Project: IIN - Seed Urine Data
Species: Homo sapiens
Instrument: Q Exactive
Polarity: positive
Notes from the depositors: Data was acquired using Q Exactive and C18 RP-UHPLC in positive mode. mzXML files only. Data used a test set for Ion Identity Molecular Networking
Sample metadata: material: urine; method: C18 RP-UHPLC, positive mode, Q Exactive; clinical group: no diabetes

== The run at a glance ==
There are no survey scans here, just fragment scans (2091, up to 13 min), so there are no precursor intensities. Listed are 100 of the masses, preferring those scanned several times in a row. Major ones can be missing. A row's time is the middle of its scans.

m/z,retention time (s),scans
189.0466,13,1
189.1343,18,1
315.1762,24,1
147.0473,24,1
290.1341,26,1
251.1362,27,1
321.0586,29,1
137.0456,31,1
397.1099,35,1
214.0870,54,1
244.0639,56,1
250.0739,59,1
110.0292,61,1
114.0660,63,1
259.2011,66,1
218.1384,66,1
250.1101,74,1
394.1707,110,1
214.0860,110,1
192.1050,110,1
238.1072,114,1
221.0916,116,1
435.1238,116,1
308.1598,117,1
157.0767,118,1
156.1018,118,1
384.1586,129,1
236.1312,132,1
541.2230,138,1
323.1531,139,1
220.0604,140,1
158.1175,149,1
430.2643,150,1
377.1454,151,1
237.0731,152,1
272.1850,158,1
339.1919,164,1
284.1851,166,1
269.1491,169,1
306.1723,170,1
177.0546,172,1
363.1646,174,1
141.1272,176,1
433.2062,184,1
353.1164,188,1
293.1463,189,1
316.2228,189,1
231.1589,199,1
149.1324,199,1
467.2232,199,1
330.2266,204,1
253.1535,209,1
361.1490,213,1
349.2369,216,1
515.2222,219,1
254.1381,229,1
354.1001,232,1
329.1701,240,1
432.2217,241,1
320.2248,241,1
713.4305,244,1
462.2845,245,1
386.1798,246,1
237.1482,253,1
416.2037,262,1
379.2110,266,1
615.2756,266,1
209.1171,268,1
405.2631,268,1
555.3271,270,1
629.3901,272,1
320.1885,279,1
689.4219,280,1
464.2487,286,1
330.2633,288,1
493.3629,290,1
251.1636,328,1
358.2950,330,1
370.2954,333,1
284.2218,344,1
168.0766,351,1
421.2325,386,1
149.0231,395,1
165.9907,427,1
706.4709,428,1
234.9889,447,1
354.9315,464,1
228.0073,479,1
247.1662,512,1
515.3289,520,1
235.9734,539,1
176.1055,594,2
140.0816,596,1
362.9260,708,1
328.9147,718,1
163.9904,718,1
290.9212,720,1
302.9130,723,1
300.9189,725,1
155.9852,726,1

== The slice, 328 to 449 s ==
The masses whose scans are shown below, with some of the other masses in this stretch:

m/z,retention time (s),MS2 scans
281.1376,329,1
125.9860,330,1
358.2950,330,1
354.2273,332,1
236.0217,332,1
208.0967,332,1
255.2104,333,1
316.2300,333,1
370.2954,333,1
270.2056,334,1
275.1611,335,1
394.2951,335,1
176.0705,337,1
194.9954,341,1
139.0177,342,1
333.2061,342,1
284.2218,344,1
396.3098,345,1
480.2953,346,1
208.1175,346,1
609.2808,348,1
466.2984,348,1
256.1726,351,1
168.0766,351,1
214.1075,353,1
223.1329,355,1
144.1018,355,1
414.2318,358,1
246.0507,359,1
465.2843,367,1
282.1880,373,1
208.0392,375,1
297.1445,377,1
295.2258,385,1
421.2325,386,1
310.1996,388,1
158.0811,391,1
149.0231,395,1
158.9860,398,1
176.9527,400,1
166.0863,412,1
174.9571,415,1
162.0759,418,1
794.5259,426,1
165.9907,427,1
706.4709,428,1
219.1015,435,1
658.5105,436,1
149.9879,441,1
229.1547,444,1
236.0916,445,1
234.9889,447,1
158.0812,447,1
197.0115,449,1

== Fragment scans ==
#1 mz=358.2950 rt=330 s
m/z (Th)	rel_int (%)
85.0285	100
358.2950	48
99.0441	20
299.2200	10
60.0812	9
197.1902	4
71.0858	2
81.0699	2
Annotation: Assigned ions: 299.2200 C17H31O4+, 197.1902 C13H25O+, 99.0441 C5H7O2+, 85.0285 C4H5O2+, 60.0812 C3H10N+. CAR 13:0, C20H39NO4, [M+H]+; acylcarnitine by its class-specific fragments. Branching and the place of the chain on the backbone are not determined.

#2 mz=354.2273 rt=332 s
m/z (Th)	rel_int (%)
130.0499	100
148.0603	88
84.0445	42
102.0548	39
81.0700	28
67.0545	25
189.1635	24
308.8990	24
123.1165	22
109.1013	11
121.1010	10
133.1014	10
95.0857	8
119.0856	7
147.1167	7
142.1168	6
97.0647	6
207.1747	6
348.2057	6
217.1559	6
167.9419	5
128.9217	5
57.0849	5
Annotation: Fragments: 148.0603 C5H10NO4+, 130.0499 C5H8NO3+, 102.0548 C4H8NO2+, 84.0445 C4H6NO+, 81.0700 C6H9+, 67.0545 C5H7+. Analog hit: 3-hydroxylauroyl glutamic acid | CCCCCCCCCC(O)CC(=O)NC(CCC(=O)O)C(=O)O | [M+H-H2O]+ | delta +26.0157 | +C2H2. That gives C19H32NO5+. Likely change: C2H2 more (two carbons and a double bond). The link is tentative.

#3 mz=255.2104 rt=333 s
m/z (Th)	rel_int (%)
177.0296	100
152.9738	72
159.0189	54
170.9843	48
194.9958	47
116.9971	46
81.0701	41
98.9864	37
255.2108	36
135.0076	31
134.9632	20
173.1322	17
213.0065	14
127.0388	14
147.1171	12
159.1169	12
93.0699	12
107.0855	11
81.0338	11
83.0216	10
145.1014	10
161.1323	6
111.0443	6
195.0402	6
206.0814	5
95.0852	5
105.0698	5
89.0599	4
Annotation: Best ion formula, uncertain: C19H27+. This scan alone may not settle the call. Much of the strong signal is not assigned to this ion.

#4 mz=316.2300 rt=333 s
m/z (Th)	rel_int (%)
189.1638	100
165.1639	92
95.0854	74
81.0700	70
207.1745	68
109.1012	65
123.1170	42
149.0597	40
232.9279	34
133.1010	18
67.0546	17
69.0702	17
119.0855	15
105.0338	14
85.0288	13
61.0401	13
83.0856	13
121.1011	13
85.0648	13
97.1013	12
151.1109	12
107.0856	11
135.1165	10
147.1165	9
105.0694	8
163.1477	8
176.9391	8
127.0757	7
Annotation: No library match. Tentative formulas, best first: C17H34NO2S+, score 0.85. The first would be C17H33NO2S as [M+H]+. Assuming C17H34NO2S+: assigned ions: 207.1745 C14H23O+, 189.1638 C14H21+, 165.1639 C12H21+, 109.1012 C8H13+, 95.0854 C7H11+, 81.0700 C6H9+.

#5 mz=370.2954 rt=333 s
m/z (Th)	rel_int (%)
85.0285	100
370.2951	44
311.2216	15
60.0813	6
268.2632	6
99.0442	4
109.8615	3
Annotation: Peaks explained: 311.2216 C18H31O4+, 268.2632 C17H34NO+, 99.0442 C5H7O2+, 85.0285 C4H5O2+, 60.0813 C3H10N+. acylcarnitine; CAR 14:1; C21H39NO4; [M+H]+.

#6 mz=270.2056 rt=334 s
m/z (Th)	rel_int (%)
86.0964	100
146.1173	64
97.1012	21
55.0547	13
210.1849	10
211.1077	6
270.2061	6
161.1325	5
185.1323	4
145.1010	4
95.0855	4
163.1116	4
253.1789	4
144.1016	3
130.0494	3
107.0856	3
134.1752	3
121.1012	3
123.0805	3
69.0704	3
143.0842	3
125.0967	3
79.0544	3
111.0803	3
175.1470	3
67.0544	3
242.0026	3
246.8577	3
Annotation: Assigned product ions: 146.1173 C7H16NO2+, 97.1012 C7H13+, 86.0964 C5H12N+. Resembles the [M+H]+ spectrum of FA 8:1 amide of leucine (m/z 256.1907); the precursor differs by +CH2. Likely C15H27NO3, observed as [M+H]+. The scaffold is a hypothesis.

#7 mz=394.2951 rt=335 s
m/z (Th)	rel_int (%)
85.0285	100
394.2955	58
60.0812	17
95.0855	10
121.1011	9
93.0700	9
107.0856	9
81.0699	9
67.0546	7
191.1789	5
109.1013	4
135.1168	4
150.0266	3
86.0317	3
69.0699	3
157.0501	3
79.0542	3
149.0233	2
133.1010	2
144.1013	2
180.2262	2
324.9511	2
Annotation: Assigned ions: 85.0285 C4H5O2+, 60.0812 C3H10N+. Composition C23H40NO4+; not identified further. (p = 1.00) Class: Fatty Acyls.

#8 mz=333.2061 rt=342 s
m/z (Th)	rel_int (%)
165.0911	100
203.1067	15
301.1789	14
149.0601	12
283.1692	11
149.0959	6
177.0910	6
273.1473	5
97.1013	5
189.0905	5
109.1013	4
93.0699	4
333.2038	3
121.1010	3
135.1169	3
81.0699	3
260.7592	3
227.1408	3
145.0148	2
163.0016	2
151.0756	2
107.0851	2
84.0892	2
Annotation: Assigned product ions: 301.1789 C19H25O3+, 203.1067 C13H15O2+, 165.0911 C10H13O2+, 149.0601 C9H9O2+. Likely formula C20H28O4 ([M+H]+, ion C20H29O4+). (p = 0.94)

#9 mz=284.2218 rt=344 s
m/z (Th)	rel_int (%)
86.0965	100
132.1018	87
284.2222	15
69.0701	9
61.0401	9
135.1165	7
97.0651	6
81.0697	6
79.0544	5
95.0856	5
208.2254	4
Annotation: Fragment formulas: 132.1018 C6H14NO2+, 86.0965 C5H12N+. Likely formula C16H29NO3 ([M+H]+, ion C16H30NO3+). (p = 0.73) Class: Carboxylic acids and derivatives.

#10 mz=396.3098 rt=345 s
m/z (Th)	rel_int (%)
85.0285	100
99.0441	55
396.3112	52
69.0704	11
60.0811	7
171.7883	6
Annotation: Composition C23H42NO4+; not identified further. (p = 0.98) Class: Fatty Acyls.

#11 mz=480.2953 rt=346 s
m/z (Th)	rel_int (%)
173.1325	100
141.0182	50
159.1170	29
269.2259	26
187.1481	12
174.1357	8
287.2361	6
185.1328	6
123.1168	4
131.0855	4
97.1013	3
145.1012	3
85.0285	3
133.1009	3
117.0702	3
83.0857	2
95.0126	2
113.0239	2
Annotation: Assigned product ions: 269.2259 C20H29+, 173.1325 C13H17+, 159.1170 C12H15+, 141.0182 C6H5O4+. Likely formula C26H38O7 ([M+NH4]+, ion C26H42NO7+). (p = 0.99). Class: Prenol lipids.
Structure candidates for C26H38O7 [M+NH4]+, most likely first:
CC(C)c1ccc2c(c1)CCC1C(C)(COC3OC(C(=O)O)C(O)C(O)C3O)CCCC21C (in silico): 0.16
none of these: 0.84

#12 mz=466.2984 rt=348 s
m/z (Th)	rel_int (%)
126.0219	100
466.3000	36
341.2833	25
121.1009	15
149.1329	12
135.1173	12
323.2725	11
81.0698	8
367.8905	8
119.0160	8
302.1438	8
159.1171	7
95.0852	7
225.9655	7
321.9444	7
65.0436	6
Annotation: Fragment formulas: 341.2833 C24H37O+, 323.2725 C24H35+, 149.1329 C11H17+, 135.1173 C10H15+, 126.0219 C2H8NO3S+, 121.1009 C9H13+. Composition C26H44NO4S+; not identified further. (p = 1.00) Class: Steroids and steroid derivatives.

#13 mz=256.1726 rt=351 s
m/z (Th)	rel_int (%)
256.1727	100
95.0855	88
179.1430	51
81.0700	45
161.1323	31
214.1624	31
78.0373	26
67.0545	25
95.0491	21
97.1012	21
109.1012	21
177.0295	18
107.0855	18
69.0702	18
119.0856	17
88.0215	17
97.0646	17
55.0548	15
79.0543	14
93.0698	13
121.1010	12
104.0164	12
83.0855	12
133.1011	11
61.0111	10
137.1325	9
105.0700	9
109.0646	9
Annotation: Peaks explained: 179.1430 C12H19O+, 95.0855 C7H11+, 81.0700 C6H9+. Best ion formula, uncertain: C14H26NOS+. (p = 0.81)

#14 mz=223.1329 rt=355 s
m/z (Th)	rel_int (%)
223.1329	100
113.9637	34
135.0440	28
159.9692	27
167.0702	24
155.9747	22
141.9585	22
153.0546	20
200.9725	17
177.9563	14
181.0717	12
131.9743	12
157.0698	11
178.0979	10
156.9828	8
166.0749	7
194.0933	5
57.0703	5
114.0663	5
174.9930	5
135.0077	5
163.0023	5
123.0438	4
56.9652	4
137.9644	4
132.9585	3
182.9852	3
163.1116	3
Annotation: Assigned product ions: 167.0702 C9H11O3+, 163.1116 C11H15O+, 153.0546 C8H9O3+, 135.0440 C8H7O2+, 123.0438 C7H7O2+, 57.0703 C4H9+. Best ion formula, uncertain: C13H19O3+.

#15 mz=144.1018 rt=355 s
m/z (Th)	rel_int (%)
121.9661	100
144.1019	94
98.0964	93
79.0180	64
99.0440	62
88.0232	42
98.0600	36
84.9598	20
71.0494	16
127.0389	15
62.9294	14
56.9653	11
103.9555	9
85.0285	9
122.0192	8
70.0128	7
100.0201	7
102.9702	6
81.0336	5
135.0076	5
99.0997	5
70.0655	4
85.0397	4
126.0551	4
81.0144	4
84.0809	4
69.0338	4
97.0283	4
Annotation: Fragments: 98.0964 C6H12N+, 79.0180 C5H3O+. Composition C7H14NO2+; not identified further. (p = 0.95)

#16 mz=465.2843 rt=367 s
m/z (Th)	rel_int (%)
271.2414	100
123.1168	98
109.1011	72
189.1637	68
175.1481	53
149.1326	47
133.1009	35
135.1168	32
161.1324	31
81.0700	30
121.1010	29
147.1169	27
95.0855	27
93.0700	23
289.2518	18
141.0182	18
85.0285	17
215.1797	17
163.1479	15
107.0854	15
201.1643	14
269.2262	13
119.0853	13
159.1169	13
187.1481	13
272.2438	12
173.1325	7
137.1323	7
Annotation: Assigned ions: 271.2414 C20H31+, 123.1168 C9H15+, 109.1011 C8H13+. Composition C26H41O7+; not identified further. (p = 0.99)

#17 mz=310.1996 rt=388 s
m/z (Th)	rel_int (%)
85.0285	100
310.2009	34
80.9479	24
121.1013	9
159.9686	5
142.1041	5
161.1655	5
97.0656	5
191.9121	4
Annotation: Peaks explained: 121.1013 C9H13+, 97.0656 C6H9O+, 85.0285 C4H5O2+. Best ion formula, uncertain: C17H28NO4+. (p = 0.51)

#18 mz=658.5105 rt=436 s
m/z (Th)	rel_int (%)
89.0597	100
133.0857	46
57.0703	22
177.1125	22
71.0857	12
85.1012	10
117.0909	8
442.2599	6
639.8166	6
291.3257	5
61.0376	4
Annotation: Fragment formulas: 177.1125 C8H17O4+, 133.0857 C6H13O3+, 89.0597 C4H9O2+, 57.0703 C4H9+. Tentatively C13-Alcohol-10-ethoxylate, CCCCCCCCCCCCCOCCOCCOCCOCCOCCOCCOCCOCCOCCOCCO or a related isomer (C33H68O11, [M+NH4]+). (p = 0.52). Class: Organooxygen compounds.
Structure candidates for C33H68O11 [M+NH4]+, most likely first:
C13-Alcohol-10-ethoxylate, CCCCCCCCCCCCCOCCOCCOCCOCCOCCOCCOCCOCCOCCOCCO: 0.38
CC(C)CCCCCCCCCCOCCOCCOCCOCCOCCOCCOCCOCCOCCOCCO: 0.04
none of these: 0.58

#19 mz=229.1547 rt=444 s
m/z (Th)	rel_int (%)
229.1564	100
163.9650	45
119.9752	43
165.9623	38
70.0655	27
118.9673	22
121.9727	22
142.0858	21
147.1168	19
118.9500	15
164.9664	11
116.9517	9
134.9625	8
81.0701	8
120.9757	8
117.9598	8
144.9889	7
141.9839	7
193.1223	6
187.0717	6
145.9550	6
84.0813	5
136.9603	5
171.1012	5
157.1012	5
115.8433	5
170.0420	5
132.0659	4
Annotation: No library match. No confident formula. Small ions: 147.1168 C11H15+, 132.0659 C5H10NO3+, 84.0813 C5H10N+, 81.0701 C6H9+, 70.0655 C4H8N+. Often a marker: 70.0655 (proline immonium); isomers are possible.

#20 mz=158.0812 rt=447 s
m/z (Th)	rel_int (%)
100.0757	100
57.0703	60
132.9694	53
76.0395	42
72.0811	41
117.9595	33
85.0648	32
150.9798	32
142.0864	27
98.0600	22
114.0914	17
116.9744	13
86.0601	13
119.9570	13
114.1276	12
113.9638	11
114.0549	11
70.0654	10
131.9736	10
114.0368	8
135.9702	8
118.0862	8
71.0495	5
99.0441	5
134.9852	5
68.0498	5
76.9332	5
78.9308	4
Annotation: Fragments: 100.0757 C5H10NO+, 76.0395 C2H6NO2+, 72.0811 C4H10N+, 57.0703 C4H9+. Likely formula C7H11NO3 ([M+H]+, ion C7H12NO3+). (p = 0.81)

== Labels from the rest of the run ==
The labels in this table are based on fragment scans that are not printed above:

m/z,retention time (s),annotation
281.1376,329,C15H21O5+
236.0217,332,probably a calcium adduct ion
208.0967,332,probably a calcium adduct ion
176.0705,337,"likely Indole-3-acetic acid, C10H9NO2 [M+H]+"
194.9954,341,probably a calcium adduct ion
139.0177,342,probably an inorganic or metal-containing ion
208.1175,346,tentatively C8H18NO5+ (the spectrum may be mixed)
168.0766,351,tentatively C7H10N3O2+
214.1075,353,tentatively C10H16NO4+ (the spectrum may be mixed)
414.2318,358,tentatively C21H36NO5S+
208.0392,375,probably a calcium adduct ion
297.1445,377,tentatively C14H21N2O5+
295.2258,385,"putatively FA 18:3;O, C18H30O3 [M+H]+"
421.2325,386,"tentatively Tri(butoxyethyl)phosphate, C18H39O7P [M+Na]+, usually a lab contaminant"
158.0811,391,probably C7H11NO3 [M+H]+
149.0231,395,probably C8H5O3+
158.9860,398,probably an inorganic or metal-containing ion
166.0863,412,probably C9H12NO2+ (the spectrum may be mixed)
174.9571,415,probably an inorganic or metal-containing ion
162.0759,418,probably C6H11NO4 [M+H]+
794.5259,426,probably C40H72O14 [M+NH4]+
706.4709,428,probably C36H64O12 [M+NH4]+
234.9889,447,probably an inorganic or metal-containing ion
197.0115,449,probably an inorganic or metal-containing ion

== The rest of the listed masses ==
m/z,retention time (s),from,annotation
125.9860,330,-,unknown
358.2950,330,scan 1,"CAR 13:0, C20H39NO4 [M+H]+"
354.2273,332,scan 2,C19H32NO5+
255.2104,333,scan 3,tentatively C19H27+ (the spectrum may be mixed)
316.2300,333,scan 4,unknown
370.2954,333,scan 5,"CAR 14:1, C21H39NO4 [M+H]+"
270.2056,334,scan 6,probably C15H27NO3 [M+H]+
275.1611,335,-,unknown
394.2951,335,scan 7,C23H40NO4+
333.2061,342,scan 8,probably C20H28O4 [M+H]+
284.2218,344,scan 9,probably C16H29NO3 [M+H]+
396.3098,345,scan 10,C23H42NO4+
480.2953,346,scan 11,probably C26H38O7 [M+NH4]+
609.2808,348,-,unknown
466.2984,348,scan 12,C26H44NO4S+
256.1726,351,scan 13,tentatively C14H26NOS+
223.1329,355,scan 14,tentatively C13H19O3+
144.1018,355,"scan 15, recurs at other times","C7H14NO2+ (perhaps background, or a peak's tail)"
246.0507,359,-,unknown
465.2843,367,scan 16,C26H41O7+
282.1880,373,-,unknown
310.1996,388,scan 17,tentatively C17H28NO4+
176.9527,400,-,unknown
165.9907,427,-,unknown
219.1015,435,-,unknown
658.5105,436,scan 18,"tentatively C13-Alcohol-10-ethoxylate or an isomer, C33H68O11 [M+NH4]+, usually a lab contaminant"
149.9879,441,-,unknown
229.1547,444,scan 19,unknown
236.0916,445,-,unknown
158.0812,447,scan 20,probably C7H11NO3 [M+H]+